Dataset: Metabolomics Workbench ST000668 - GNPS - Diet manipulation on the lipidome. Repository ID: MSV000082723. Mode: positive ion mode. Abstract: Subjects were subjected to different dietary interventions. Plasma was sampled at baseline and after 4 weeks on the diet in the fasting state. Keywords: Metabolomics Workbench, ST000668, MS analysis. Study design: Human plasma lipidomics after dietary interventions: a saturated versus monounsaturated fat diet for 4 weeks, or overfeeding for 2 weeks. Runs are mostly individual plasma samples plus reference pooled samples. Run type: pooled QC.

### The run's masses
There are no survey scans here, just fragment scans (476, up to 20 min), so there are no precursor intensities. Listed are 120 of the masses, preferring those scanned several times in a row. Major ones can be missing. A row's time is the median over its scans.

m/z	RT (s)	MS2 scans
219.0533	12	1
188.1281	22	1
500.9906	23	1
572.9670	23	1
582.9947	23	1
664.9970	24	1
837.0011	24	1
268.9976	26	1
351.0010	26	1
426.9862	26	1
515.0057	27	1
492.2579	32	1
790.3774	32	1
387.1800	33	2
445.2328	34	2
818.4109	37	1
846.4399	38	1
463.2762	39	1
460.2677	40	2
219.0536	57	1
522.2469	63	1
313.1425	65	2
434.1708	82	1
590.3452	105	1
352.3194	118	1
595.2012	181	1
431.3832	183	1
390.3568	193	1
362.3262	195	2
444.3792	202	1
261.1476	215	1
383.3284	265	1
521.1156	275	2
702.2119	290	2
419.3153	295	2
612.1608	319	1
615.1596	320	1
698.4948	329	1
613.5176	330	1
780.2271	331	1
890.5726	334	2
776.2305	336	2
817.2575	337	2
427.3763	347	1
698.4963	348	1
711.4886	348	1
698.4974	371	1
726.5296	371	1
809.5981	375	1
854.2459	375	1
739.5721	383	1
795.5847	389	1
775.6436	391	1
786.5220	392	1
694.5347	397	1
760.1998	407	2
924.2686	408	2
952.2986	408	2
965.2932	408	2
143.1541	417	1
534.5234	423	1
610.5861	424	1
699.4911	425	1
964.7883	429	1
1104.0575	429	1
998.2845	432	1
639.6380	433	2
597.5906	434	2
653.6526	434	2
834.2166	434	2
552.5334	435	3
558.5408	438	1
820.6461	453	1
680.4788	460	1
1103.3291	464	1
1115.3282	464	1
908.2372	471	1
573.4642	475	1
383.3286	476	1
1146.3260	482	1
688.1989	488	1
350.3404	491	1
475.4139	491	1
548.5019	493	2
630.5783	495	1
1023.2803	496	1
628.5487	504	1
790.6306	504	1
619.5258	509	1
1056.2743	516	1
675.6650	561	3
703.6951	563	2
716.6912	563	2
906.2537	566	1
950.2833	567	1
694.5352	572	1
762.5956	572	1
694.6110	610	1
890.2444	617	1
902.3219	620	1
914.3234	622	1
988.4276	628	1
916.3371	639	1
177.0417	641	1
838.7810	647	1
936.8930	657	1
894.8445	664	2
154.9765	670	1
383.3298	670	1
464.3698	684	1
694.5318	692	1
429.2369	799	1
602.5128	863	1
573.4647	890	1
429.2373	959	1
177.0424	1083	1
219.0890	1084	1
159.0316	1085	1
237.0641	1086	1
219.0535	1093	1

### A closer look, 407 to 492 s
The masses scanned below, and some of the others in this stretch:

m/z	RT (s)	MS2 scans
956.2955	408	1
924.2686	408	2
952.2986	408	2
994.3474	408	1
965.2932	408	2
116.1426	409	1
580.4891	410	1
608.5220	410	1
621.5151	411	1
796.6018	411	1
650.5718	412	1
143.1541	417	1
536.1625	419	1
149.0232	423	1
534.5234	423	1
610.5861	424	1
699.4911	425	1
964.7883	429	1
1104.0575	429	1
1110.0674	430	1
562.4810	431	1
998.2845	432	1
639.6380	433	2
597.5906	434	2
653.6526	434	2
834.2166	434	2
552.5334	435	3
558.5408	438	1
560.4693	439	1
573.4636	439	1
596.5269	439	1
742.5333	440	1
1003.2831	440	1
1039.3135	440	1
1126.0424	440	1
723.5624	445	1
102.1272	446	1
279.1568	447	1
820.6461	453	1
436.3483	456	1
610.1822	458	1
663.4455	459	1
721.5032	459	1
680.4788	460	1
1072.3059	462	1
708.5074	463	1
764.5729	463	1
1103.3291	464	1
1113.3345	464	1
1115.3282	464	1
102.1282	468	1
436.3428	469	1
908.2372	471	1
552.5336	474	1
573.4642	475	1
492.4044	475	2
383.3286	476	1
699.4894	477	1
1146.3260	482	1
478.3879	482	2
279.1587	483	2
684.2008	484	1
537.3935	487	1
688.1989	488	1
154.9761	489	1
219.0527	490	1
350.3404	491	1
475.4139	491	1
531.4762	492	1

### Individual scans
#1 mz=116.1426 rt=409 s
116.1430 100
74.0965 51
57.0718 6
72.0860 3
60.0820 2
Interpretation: C7H18N+; most likely C7H17N as [M+H]+. No structure assigned. Class: Organonitrogen compounds.
Structure candidates for C7H17N [M+H]+, most likely first:
  Butylisopropylamine, CCCCNC(C)C 0.09
  methanidyl(dipropyl)azanium, [CH2-][NH+](CCC)CCC 0.03
  other 0.88
Peaks:
  74.0965: C4H12N+ loss of C3H6
  116.1430: precursor

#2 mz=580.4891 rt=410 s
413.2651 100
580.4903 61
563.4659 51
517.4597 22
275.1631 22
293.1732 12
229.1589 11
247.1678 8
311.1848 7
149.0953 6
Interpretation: C35H66NO5+; most likely C35H62O5 as [M+NH4]+. No structure assigned.
Peaks:
  149.0953: C10H13O+
  229.1589: C16H21O+
  247.1678: C16H23O2+
  275.1631: C17H23O3+
  293.1732: C17H25O4+
  311.1848: C17H27O5+
  517.4597: C34H61O3+ loss of CH5NO2
  563.4659: C35H63O5+ loss of NH3
  580.4903: precursor

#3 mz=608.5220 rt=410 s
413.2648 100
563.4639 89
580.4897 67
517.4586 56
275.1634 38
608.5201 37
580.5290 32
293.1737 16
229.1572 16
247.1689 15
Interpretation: Tentative composition C37H70NO5+.
Peaks:
  229.1572: C16H21O+
  247.1689: C16H23O2+
  275.1634: C17H23O3+
  293.1737: C17H25O4+
  517.4586: C34H61O3+ loss of C3H9NO2
  563.4639: C35H63O5+ loss of C2H7N
  580.4897: C35H66NO5+ loss of C2H4
  580.5290: C36H70NO4+ loss of CO
  608.5201: precursor

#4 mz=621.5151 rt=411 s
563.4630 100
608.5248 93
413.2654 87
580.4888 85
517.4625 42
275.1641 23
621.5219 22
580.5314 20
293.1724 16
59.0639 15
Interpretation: Tentative composition C37H69N2O5+. This ion alone may not settle the call.

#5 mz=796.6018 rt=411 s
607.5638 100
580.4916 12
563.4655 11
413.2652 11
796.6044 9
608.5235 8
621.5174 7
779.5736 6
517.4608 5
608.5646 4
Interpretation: PG 36:0, C42H83O10P, [M+NH4]+; phosphatidylglycerol (or its isomer BMP) by its class-specific fragments.
Peaks:
  413.2652: C19H42O7P+
  607.5638: C39H75O4+
  796.6044: precursor

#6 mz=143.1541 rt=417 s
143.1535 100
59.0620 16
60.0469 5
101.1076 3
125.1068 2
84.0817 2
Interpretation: C8H19N2+; most likely C8H18N2 as [M+H]+. No structure assigned.

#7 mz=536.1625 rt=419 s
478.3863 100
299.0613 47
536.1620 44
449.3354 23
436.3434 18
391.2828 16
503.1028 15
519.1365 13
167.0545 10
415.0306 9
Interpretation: Reads as siloxane background ion. A better scan would help confirm this.

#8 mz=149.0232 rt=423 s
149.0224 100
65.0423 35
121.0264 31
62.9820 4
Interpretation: Ion formula C8H5O3+; adduct and structure open.

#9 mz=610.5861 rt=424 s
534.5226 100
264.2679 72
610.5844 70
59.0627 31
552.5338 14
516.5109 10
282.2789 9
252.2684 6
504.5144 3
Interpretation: Reads as inorganic or metal-containing ion. A better scan would help confirm this.

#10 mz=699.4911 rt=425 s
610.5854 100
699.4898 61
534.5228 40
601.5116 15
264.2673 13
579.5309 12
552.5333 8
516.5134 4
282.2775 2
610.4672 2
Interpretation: Tentative composition C37H73NaO8P+. This ion alone may not settle the call.

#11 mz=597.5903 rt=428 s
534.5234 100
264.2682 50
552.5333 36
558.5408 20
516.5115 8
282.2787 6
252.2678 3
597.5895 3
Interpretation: Likely the lipid Cer 37:1;O2 (C37H73NO3, [M+NH4]+).
Peaks:
  264.2682: C18H34N+
  282.2787: C18H36NO+
  516.5115: C35H66NO+
  534.5234: C35H68NO2+
  552.5333: C35H70NO3+ loss of C2H7N
  597.5895: precursor

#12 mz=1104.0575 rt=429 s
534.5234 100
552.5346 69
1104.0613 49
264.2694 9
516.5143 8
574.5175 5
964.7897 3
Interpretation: Tentative composition C70H139N2O6+. Much of the strong signal is not assigned to this ion.

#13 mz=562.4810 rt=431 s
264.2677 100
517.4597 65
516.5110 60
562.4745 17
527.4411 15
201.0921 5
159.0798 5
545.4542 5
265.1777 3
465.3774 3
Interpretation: Tentative composition C35H64NO4+.
Peaks:
  159.0798: C11H11O+
  201.0921: C13H13O2+
  264.2677: C18H34N+
  517.4597: C34H61O3+ loss of CH3NO
  545.4542: C35H61O4+ loss of NH3

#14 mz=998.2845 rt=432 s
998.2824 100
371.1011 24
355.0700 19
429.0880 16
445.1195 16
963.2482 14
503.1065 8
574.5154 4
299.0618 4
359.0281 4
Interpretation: Reads as siloxane background ion.

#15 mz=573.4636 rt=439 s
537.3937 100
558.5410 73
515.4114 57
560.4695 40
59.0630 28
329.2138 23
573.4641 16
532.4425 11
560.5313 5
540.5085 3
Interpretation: Ion formula C35H66KO3+; adduct and structure open. This ion alone may not settle the call. Much of the strong signal is not assigned to this ion.

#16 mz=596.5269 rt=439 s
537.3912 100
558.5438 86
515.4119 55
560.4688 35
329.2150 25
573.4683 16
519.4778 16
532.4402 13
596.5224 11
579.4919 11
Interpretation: Tentative composition C36H70NO5+. A better scan would help confirm this. Much of the strong signal is not assigned to this ion.

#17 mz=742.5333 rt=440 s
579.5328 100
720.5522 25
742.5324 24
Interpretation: Likely the lipid PE 34:0 (C39H78NO8P, [M+Na]+). This ion alone may not settle the call.

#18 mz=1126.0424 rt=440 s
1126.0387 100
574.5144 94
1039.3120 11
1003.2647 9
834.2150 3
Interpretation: Ion formula C70H138N2NaO6+; adduct and structure open. This ion alone may not settle the call. Much of the strong signal is not assigned to this ion.

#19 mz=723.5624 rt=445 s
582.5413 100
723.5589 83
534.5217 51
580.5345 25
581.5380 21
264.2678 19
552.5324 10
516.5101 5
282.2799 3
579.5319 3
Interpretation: Ranked ion formulas (unconfirmed): C38H80N2O8P+, score 0.24. Precursor loses C2H8NO4P to 582.5413.

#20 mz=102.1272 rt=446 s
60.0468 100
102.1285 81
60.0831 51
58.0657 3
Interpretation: Tentative composition C6H16N+. Much of the strong signal is not assigned to this ion.

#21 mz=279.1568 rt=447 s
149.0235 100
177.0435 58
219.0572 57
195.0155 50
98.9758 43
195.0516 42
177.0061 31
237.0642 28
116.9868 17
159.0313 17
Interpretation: C16H23O4+; most likely C16H22O4 as [M+H]+. No structure assigned. Much of the strong signal is not assigned to this ion.

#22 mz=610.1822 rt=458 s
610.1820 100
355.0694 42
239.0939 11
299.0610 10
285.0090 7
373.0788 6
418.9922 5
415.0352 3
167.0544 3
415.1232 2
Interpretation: Reads as siloxane background ion.

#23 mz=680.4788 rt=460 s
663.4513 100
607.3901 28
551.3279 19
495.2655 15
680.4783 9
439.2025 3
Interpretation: [M+NH4]+ of C42H63O4P, probably Tris(2,4-di-tert-butylphenyl)phosphate, CC(C)(C)c1ccc(OP(=O)(Oc2ccc(C(C)(C)C)cc2C(C)(C)C)Oc2ccc(C(C)(C)C)cc2C(C)(C)C)c(C(C)(C)C)c1. Class: Organic phosphoric acids and derivatives.
Structure candidates for C42H63O4P [M+NH4]+, most likely first:
  Tris(2,4-di-tert-butylphenyl)phosphate, CC(C)(C)c1ccc(OP(=O)(Oc2ccc(C(C)(C)C)cc2C(C)(C)C)Oc2ccc(C(C)(C)C)cc2C(C)(C)C)c(C(C)(C)C)c1 0.73
  tris(3,5-ditert-butylphenyl) phosphate, CC(C)(C)c1cc(OP(=O)(Oc2cc(C(C)(C)C)cc(C(C)(C)C)c2)Oc2cc(C(C)(C)C)cc(C(C)(C)C)c2)cc(C(C)(C)C)c1 0.04
  other 0.23
Peaks:
  495.2655: C30H40O4P+
  551.3279: C34H48O4P+
  607.3901: C38H56O4P+ loss of C4H11N
  663.4513: C42H64O4P+ loss of NH3
  680.4783: precursor

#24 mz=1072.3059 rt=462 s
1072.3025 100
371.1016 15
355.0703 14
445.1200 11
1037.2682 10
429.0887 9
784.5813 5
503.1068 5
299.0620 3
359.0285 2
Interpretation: Reads as siloxane background ion.

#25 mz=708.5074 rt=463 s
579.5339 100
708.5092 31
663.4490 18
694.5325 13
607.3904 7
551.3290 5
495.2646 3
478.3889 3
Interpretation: Ranked ion formulas (unconfirmed): C42H72NNaO4P+, score 0.10. Precursor loses C2H7N to 663.4490.

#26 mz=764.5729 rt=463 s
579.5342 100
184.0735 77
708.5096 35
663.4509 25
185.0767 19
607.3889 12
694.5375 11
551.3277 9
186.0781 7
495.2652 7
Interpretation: Precursor loses C4H8 to 708.5096.

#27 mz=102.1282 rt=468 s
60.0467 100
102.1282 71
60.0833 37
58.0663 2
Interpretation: Tentative composition C6H16N+. Much of the strong signal is not assigned to this ion.

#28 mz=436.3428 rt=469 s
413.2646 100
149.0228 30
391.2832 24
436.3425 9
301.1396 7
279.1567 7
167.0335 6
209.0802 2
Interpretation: Ion formula C26H46NO4+; adduct and structure open. A better scan would help confirm this. Much of the strong signal is not assigned to this ion.

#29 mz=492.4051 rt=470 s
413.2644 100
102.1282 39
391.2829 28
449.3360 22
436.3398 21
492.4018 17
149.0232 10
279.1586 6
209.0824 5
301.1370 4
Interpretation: Tentative composition C30H54NO4+. A better scan would help confirm this. Much of the strong signal is not assigned to this ion.

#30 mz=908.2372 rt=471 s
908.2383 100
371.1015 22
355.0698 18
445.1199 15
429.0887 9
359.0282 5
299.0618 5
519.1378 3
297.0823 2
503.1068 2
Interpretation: Reads as siloxane background ion.

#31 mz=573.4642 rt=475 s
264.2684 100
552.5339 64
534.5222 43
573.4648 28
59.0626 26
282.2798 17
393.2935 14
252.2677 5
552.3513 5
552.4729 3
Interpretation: Ion formula C35H66KO3+; adduct and structure open. This ion alone may not settle the call. Much of the strong signal is not assigned to this ion.

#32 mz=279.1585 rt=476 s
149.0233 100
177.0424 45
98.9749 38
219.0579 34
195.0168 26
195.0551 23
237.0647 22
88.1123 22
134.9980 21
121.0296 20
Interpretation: C16H23O4+; most likely C16H22O4 as [M+H]+. No structure assigned. Much of the strong signal is not assigned to this ion.

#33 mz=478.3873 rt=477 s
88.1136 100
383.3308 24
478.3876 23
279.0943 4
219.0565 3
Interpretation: Tentative composition C29H52NO4+. A better scan would help confirm this.

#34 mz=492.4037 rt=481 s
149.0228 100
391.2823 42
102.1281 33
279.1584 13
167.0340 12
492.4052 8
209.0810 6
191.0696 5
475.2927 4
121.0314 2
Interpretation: Tentative composition C30H54NO4+. A better scan would help confirm this.
Peaks:
  149.0228: C8H5O3+
  167.0340: C8H7O4+
  191.0696: C11H11O3+
  209.0810: C11H13O4+
  279.1584: C16H23O4+
  391.2823: C24H39O4+
  492.4052: precursor

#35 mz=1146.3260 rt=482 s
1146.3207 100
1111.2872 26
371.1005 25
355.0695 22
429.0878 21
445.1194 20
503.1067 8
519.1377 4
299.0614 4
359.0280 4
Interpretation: Reads as siloxane background ion.

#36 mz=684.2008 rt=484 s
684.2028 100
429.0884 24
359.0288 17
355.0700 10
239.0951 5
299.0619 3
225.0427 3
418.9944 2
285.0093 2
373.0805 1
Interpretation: Reads as siloxane background ion.

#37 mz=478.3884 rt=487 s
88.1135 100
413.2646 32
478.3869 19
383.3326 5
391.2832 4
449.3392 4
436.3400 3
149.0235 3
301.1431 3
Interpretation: Tentative composition C29H52NO4+. A better scan would help confirm this.

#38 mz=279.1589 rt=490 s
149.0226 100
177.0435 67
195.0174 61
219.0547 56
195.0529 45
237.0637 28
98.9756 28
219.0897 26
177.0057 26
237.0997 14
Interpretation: C16H23O4+; most likely C16H22O4 as [M+H]+. No structure assigned. Much of the strong signal is not assigned to this ion.

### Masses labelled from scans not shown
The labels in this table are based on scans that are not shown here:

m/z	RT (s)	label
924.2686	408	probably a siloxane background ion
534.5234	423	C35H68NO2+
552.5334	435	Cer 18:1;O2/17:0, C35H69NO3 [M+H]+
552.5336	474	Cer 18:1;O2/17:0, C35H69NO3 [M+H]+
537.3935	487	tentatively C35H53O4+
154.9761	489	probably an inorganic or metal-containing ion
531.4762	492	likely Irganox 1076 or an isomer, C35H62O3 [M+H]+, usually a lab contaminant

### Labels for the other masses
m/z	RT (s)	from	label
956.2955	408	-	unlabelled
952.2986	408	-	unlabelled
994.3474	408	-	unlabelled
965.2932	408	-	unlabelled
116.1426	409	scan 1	probably C7H17N [M+H]+
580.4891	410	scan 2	probably C35H62O5 [M+NH4]+
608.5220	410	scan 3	tentatively C37H70NO5+
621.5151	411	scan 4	tentatively C37H69N2O5+
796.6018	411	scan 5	PG 36:0 or its isomer BMP, C42H83O10P [M+NH4]+
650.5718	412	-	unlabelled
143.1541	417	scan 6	probably C8H18N2 [M+H]+
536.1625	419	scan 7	probably a siloxane background ion
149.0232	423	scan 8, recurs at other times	probably C8H5O3+ (perhaps background, or a peak's tail)
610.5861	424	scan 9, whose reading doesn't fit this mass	unlabelled
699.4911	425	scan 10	tentatively C37H73NaO8P+
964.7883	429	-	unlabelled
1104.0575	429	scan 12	tentatively C70H139N2O6+ (the spectrum may be mixed)
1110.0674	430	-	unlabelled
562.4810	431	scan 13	tentatively C35H64NO4+
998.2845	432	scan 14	probably a siloxane background ion
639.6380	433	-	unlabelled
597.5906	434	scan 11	likely Cer 37:1;O2, C37H73NO3 [M+NH4]+
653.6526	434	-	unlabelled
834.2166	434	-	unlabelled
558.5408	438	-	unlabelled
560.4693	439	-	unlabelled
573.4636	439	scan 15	probably C35H66KO3+ (the spectrum may be mixed)
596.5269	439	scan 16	tentatively C36H70NO5+ (the spectrum may be mixed)
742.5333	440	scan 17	likely PE 34:0, C39H78NO8P [M+Na]+
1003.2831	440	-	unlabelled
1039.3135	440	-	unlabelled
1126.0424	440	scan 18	probably C70H138N2NaO6+ (the spectrum may be mixed)
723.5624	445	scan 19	unlabelled
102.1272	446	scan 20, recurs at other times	tentatively C6H16N+ (the spectrum may be mixed) (perhaps background, or a peak's tail)
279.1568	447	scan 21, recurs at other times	probably C16H22O4 [M+H]+ (the spectrum may be mixed) (perhaps background, or a peak's tail)
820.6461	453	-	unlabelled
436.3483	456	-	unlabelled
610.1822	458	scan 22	probably a siloxane background ion
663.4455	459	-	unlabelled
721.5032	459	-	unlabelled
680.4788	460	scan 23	likely Tris(2,4-di-tert-butylphenyl)phosphate, C42H63O4P [M+NH4]+, usually a lab contaminant
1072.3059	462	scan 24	probably a siloxane background ion
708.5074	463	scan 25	unlabelled
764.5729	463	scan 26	unlabelled
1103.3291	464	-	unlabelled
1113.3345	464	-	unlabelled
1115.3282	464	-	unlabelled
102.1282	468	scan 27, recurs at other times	tentatively C6H16N+ (the spectrum may be mixed) (perhaps background, or a peak's tail)
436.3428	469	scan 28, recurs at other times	probably C26H46NO4+ (the spectrum may be mixed) (perhaps background, or a peak's tail)
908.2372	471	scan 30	probably a siloxane background ion
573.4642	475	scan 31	probably C35H66KO3+ (the spectrum may be mixed)
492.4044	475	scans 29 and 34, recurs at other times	tentatively C30H54NO4+ (the spectrum may be mixed) (perhaps background, or a peak's tail)
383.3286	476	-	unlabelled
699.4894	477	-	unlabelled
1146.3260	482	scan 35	probably a siloxane background ion
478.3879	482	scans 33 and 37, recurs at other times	tentatively C29H52NO4+ (perhaps background, or a peak's tail)
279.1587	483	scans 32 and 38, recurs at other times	probably C16H22O4 [M+H]+ (the spectrum may be mixed) (perhaps background, or a peak's tail)
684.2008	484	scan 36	probably a siloxane background ion
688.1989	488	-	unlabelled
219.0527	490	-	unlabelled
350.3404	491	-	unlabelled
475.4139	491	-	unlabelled